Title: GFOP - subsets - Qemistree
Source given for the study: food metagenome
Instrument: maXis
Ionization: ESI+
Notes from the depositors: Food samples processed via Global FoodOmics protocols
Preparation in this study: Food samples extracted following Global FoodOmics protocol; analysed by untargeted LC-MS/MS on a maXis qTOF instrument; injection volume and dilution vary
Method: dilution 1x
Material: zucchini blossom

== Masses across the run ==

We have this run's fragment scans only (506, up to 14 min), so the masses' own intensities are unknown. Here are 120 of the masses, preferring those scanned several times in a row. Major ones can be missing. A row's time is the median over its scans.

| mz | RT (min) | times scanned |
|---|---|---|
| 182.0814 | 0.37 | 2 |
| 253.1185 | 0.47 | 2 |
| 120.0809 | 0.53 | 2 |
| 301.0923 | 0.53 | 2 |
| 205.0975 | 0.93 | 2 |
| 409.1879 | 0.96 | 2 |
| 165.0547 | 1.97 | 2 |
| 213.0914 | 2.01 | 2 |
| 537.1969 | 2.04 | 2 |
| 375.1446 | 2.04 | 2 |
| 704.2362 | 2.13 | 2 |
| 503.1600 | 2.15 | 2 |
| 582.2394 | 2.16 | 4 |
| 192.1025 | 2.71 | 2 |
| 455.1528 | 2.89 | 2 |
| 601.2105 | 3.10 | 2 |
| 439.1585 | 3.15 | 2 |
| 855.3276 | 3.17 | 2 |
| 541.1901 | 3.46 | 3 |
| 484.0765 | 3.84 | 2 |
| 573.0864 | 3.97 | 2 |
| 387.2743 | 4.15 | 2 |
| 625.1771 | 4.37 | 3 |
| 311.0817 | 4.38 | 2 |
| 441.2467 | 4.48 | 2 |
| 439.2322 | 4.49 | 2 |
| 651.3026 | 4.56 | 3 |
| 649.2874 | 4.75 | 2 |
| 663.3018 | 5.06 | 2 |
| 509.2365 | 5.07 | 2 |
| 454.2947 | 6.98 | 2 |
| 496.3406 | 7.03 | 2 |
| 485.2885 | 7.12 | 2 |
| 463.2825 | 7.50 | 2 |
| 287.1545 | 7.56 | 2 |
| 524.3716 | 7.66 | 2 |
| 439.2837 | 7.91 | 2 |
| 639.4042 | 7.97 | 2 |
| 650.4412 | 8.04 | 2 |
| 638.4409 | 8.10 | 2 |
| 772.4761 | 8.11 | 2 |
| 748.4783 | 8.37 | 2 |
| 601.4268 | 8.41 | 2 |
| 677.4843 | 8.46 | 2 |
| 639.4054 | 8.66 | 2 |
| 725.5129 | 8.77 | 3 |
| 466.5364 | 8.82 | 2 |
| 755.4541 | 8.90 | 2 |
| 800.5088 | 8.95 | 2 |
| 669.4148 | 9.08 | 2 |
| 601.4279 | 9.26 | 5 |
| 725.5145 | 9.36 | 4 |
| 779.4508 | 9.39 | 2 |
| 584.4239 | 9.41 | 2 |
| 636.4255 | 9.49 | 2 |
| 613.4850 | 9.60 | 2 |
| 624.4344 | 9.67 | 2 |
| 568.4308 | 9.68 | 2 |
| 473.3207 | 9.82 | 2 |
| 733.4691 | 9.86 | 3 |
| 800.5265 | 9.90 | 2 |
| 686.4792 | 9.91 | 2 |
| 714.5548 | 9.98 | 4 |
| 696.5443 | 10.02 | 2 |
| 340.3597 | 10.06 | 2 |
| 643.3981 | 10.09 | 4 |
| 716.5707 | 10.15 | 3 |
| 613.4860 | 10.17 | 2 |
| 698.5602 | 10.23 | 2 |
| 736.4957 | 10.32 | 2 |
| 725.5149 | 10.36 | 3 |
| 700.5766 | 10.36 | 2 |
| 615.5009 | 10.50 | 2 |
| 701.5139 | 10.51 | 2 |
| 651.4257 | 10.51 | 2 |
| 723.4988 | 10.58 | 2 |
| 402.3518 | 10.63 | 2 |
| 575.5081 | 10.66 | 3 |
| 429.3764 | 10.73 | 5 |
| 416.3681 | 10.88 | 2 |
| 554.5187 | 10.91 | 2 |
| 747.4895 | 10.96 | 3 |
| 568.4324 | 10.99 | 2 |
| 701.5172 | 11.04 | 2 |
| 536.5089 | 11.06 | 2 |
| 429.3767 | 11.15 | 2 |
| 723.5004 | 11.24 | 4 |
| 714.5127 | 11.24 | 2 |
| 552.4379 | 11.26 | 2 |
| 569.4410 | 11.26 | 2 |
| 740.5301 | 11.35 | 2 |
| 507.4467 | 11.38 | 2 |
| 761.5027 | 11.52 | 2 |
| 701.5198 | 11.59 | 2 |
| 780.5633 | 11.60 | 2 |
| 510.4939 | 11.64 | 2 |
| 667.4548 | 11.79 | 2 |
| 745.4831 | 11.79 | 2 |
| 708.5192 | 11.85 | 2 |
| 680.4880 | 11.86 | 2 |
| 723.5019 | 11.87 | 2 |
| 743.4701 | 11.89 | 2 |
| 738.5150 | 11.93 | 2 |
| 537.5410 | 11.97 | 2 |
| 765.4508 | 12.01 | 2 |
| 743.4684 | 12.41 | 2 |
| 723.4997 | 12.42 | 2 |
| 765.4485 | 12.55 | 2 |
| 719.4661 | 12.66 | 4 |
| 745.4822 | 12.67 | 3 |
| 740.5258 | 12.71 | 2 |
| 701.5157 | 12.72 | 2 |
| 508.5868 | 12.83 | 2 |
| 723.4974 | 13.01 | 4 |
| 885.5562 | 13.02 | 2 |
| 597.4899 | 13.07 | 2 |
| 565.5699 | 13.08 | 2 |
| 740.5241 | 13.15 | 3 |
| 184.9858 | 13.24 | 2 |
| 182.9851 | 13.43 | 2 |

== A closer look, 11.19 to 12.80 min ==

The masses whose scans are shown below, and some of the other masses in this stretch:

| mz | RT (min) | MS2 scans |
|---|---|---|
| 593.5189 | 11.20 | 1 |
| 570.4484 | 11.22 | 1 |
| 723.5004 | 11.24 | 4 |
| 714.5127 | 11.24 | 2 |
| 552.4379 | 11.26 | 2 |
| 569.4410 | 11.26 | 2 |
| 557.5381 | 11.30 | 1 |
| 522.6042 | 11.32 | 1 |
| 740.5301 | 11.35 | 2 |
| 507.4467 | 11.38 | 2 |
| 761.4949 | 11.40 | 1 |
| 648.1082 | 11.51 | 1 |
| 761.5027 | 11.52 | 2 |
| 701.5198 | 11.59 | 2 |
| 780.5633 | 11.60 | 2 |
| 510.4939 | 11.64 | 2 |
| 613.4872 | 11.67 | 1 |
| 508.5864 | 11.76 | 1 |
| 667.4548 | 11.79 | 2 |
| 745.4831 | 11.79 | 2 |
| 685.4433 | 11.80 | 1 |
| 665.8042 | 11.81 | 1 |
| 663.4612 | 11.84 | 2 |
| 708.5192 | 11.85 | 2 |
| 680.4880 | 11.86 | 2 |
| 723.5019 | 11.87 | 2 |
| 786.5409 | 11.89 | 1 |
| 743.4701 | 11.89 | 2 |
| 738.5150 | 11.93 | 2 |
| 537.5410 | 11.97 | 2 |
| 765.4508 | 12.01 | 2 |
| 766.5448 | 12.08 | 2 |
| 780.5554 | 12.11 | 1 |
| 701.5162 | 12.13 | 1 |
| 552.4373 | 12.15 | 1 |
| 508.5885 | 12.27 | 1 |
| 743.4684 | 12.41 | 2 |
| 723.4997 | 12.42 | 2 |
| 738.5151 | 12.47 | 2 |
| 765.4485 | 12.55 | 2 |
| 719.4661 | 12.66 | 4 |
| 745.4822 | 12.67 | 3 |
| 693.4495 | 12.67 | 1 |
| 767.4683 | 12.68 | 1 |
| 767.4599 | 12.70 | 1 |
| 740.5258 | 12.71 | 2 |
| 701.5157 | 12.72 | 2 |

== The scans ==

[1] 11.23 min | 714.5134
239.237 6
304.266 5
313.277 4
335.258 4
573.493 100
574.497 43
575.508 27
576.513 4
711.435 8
Ion formula C39H73NO8P+; adduct and structure open.

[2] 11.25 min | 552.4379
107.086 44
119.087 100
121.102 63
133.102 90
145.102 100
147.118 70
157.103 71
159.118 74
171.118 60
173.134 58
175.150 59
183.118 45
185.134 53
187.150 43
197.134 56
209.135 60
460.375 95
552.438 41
By mass alone: 121.102 C9H13+, 107.086 C8H11+. No confident formula. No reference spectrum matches.

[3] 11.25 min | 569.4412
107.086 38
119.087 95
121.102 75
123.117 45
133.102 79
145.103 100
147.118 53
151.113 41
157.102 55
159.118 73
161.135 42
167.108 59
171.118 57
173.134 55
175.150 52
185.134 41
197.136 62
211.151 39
By mass alone: 171.118 C13H15+, 157.102 C12H13+, 123.117 C9H15+, 107.086 C8H11+. No confident formula. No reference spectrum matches.

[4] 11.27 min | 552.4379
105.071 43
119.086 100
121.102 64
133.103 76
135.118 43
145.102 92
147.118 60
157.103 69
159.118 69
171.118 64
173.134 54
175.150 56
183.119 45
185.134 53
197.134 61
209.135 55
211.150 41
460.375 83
By mass alone: 121.102 C9H13+, 119.086 C9H11+. No confident formula. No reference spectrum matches.

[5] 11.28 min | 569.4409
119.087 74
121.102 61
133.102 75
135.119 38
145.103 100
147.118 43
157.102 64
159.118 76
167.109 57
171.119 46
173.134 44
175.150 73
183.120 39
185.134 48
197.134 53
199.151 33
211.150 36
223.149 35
By mass alone: 173.134 C13H17+, 157.102 C12H13+, 121.102 C9H13+, 119.087 C9H11+. No confident formula. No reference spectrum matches.

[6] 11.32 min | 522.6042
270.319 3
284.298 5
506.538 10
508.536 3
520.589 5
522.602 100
Likely inorganic or metal-containing ion.

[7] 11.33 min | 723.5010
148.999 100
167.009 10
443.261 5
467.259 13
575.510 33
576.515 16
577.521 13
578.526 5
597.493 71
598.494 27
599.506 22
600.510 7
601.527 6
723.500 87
Ion formula C41H72O8P+; adduct and structure open. This scan alone may not settle the call.

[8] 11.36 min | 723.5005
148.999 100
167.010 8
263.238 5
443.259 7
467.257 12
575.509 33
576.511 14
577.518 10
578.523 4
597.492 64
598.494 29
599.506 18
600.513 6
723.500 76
Ion formula C41H72O8P+; adduct and structure open. This scan alone may not settle the call.

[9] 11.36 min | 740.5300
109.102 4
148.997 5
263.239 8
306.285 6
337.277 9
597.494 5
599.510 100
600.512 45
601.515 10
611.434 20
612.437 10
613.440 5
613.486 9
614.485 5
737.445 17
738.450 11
Ion formula C41H75NO8P+; adduct and structure open.

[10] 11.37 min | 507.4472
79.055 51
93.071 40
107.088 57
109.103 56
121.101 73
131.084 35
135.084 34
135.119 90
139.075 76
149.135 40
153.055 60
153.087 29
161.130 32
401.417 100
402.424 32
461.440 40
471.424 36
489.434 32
Losses from the precursor: H2O to 489.434, 2 H2O to 471.424, CH2O2 to 461.440. By mass alone: 153.055 C8H9O3+, 121.101 C9H13+. No confident formula. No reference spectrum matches.

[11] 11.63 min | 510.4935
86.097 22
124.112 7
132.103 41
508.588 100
By mass alone: 124.112 C8H14N+, 86.097 C5H12N+. Commonly read as 86.097 (leucine or isoleucine immonium), though other structures fit. No confident formula. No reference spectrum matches.

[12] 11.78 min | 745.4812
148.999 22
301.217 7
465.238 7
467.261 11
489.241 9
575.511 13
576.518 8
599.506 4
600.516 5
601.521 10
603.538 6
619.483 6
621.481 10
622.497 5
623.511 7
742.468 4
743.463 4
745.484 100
Likely formula C41H71O8P ([M+Na]+, ion C41H71NaO8P+). Likely class: Glycerophospholipids. This scan alone may not settle the call.
Assigned peaks:
- 301.217 C20H29O2+
- 489.241 C25H39NaO6P+
- 599.506 C39H67O4+
- 601.521 C39H69O4+
- 603.538 C39H71O4+
- 622.497 C39H67NaO4+•
- 745.484 precursor

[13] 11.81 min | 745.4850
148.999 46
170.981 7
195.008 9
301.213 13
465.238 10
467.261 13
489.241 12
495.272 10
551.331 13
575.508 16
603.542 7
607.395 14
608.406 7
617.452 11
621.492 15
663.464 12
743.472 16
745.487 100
No confident formula. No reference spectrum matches.

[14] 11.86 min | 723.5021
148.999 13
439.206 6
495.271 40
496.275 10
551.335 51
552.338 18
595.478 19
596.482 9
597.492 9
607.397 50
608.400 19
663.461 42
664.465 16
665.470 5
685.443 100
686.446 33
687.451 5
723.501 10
Elutes with scan 12, and the two masses fit one molecule, C41H71O8P, as [M+Na]+ there and [M+H]+ here. So this ion is probably C41H72O8P+.

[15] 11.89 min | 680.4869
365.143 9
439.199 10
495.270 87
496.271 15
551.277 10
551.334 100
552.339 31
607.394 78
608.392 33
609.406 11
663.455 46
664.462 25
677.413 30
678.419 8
Best ion formula, uncertain: C42H67NO4P+.

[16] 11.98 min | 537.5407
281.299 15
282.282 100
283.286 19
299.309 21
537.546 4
Likely formula C34H68N2O2 ([M+H]+, ion C34H69N2O2+). Some main peaks are unassigned, so the spectrum may be mixed.

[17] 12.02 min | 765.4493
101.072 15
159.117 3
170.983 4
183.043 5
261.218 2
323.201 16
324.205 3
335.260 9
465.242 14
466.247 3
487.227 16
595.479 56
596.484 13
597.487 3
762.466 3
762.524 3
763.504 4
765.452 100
By mass alone: 159.117 C12H15+, 101.072 C4H9N2O+. No confident formula. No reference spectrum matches.

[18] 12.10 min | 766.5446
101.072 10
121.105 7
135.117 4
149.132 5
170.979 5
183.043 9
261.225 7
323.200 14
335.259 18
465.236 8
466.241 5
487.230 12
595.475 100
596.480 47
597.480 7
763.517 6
A weak lead: PE 38:5, C43H76NO8P, [M+H]+. This scan alone may not settle the call.
Assigned peaks:
- 135.117 C10H15+
- 149.132 C11H17+
- 183.043 C12H7O2+
- 335.259 C21H35O3+

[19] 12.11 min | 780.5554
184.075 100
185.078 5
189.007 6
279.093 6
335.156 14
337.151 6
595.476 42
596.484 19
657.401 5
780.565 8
Best ion formula, uncertain: C42H80NNaO8P+. This scan alone may not settle the call.
Assigned peaks:
- 184.075 C12H10NO+

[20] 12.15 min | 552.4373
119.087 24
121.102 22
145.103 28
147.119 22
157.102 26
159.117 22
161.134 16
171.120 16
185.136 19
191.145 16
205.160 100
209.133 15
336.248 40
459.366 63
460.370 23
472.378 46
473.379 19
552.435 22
By mass alone: 159.117 C12H15+, 157.102 C12H13+, 121.102 C9H13+. No confident formula. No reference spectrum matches.

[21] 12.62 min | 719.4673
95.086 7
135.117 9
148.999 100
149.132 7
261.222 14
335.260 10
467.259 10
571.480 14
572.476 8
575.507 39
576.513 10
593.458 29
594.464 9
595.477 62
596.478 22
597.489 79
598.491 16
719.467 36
Best ion formula, uncertain: C39H69NaO8P+.
Assigned peaks:
- 95.086 C7H11+
- 135.117 C10H15+
- 148.999 C2H7NaO4P+
- 149.132 C11H17+
- 261.222 C18H29O+
- 467.259 C25H40O6P+
- 575.507 C37H67O4+
- 597.489 C37H66NaO4+
- 719.467 precursor

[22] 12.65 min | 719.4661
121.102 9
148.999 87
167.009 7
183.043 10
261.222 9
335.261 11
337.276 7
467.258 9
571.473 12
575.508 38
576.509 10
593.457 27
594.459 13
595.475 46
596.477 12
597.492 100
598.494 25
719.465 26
Best ion formula, uncertain: C39H69NaO8P+.

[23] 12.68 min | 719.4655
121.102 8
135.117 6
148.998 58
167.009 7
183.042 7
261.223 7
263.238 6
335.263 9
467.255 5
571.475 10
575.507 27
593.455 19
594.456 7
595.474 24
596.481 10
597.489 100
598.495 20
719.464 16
Best ion formula, uncertain: C39H69NaO8P+.
Assigned peaks:
- 121.102 C9H13+
- 135.117 C10H15+
- 148.998 C2H7NaO4P+
- 167.009 C2H9NaO5P+
- 263.238 C18H31O+
- 571.475 C37H63O4+
- 575.507 C37H67O4+
- 595.474 C37H64NaO4+
- 596.481 C37H65NaO4+•
- 597.489 C37H66NaO4+
- 719.464 precursor

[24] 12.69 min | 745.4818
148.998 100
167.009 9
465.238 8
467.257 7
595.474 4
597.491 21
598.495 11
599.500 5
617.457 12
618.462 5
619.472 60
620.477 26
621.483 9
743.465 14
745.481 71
Likely formula C41H71O8P ([M+Na]+, ion C41H71NaO8P+). Likely class: Glycerophospholipids.
Assigned peaks:
- 148.998 C2H7NaO4P+
- 167.009 C2H9NaO5P+
- 467.257 C25H40O6P+
- 597.491 C39H65O4+
- 745.481 precursor

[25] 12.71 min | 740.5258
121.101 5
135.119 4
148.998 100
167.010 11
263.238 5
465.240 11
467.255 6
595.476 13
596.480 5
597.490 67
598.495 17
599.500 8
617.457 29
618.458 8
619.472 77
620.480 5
Appears at about the same time as scan 24, and together they fit one molecule, C41H71O8P, as [M+Na]+ there and [M+NH4]+ here. So this ion is probably C41H75NO8P+.
Assigned peaks:
- 121.101 C9H13+
- 167.010 C4H8O5P+
- 263.238 C18H31O+
- 467.255 C25H40O6P+
- 595.476 C39H63O4+
- 597.490 C39H65O4+
- 617.457 C34H66O7P+
- 619.472 C34H68O7P+
- 620.480 C37H67NO4P+

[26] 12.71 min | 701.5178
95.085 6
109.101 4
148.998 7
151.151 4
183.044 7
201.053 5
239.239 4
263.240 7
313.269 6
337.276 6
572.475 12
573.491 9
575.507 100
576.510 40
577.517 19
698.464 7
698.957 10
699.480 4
Tentatively CCCCCC=CCC=CCCCCCCCC(=O)OCC(COP(=O)(O)OCC)OC(=O)CCCCCCCCCCCCCCC or a related isomer (C39H73O8P, [M+H]+). Likely class: Glycerophospholipids.
Assigned peaks:
- 95.085 C7H11+
- 109.101 C8H13+
- 183.044 C12H7O2+
- 201.053 C5H14O6P+
- 337.276 C21H37O3+
- 573.491 C37H65O4+
- 575.507 C37H67O4+
- 577.517 C37H69O4+

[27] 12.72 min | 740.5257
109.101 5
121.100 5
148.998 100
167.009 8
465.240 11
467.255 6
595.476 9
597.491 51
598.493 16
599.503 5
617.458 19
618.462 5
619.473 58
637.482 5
Elutes with scan 24, and the two masses fit one molecule, C41H71O8P, as [M+Na]+ there and [M+NH4]+ here. That would make the ion C41H75NO8P+.
Assigned peaks:
- 109.101 C8H13+
- 121.100 C9H13+
- 467.255 C25H40O6P+
- 595.476 C39H63O4+
- 597.491 C39H65O4+
- 599.503 C39H67O4+

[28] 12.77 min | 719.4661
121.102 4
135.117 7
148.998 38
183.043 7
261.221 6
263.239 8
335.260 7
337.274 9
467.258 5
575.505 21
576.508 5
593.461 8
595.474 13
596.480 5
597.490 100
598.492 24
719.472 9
Best ion formula, uncertain: C39H69NaO8P+.

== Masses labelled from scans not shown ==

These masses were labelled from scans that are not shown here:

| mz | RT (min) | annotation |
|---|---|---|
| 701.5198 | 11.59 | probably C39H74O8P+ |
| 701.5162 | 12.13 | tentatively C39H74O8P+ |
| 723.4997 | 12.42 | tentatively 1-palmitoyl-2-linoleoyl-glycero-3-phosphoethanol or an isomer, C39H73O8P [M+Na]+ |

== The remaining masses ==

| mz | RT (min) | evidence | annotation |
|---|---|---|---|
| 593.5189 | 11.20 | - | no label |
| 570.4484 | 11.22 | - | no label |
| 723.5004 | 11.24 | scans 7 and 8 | probably C41H72O8P+ |
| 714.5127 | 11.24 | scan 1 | probably C39H73NO8P+ |
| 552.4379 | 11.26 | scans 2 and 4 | no label |
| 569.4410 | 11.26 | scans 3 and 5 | no label |
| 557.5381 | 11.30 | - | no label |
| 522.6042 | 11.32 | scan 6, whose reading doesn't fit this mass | no label |
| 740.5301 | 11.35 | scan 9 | probably C41H75NO8P+ |
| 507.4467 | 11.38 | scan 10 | no label |
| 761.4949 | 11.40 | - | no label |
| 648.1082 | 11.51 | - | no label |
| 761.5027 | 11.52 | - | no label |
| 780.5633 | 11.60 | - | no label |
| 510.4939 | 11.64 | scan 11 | no label |
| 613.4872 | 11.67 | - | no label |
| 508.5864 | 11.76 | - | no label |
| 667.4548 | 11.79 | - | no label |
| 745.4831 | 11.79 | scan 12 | probably C41H71O8P [M+Na]+ |
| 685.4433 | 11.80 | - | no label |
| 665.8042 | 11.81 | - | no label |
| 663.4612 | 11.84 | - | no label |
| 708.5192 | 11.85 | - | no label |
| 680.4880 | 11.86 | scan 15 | tentatively C42H67NO4P+ |
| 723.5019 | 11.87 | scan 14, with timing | probably [M+H]+ of the molecule that gives 745.4831 (C41H71O8P) |
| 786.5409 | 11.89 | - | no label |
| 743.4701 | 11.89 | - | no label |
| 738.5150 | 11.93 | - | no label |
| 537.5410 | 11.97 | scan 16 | probably C34H68N2O2 [M+H]+ (the spectrum may be mixed) |
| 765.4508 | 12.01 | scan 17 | no label |
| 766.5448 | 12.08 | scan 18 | tentatively PE 38:5, C43H76NO8P [M+H]+ |
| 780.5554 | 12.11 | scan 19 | tentatively C42H80NNaO8P+ |
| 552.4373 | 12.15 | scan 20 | no label |
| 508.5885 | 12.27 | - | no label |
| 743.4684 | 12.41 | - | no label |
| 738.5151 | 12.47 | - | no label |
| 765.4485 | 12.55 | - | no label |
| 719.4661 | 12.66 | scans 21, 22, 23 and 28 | tentatively C39H69NaO8P+ |
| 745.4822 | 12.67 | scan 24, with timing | probably C41H71O8P [M+Na]+, though it may just be [M+2Na-H]+ of the molecule that gives 701.5157 (C39H73O8P) |
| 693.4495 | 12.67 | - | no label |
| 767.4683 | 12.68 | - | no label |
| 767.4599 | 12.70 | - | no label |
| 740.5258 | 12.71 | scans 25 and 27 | tentatively C41H75NO8P+ |
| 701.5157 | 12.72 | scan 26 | tentatively CCCCCC=CCC=CCCCCCCCC(=O)OCC(COP(=O)(O)OCC)OC(=O)CCCCCCCCCCCCCCC or an isomer, C39H73O8P [M+H]+ |

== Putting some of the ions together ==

- At 11.79 min, 2 masses probably come from one molecule, C41H71O8P: 745.4831 [M+Na]+ and 723.5019 [M+H]+.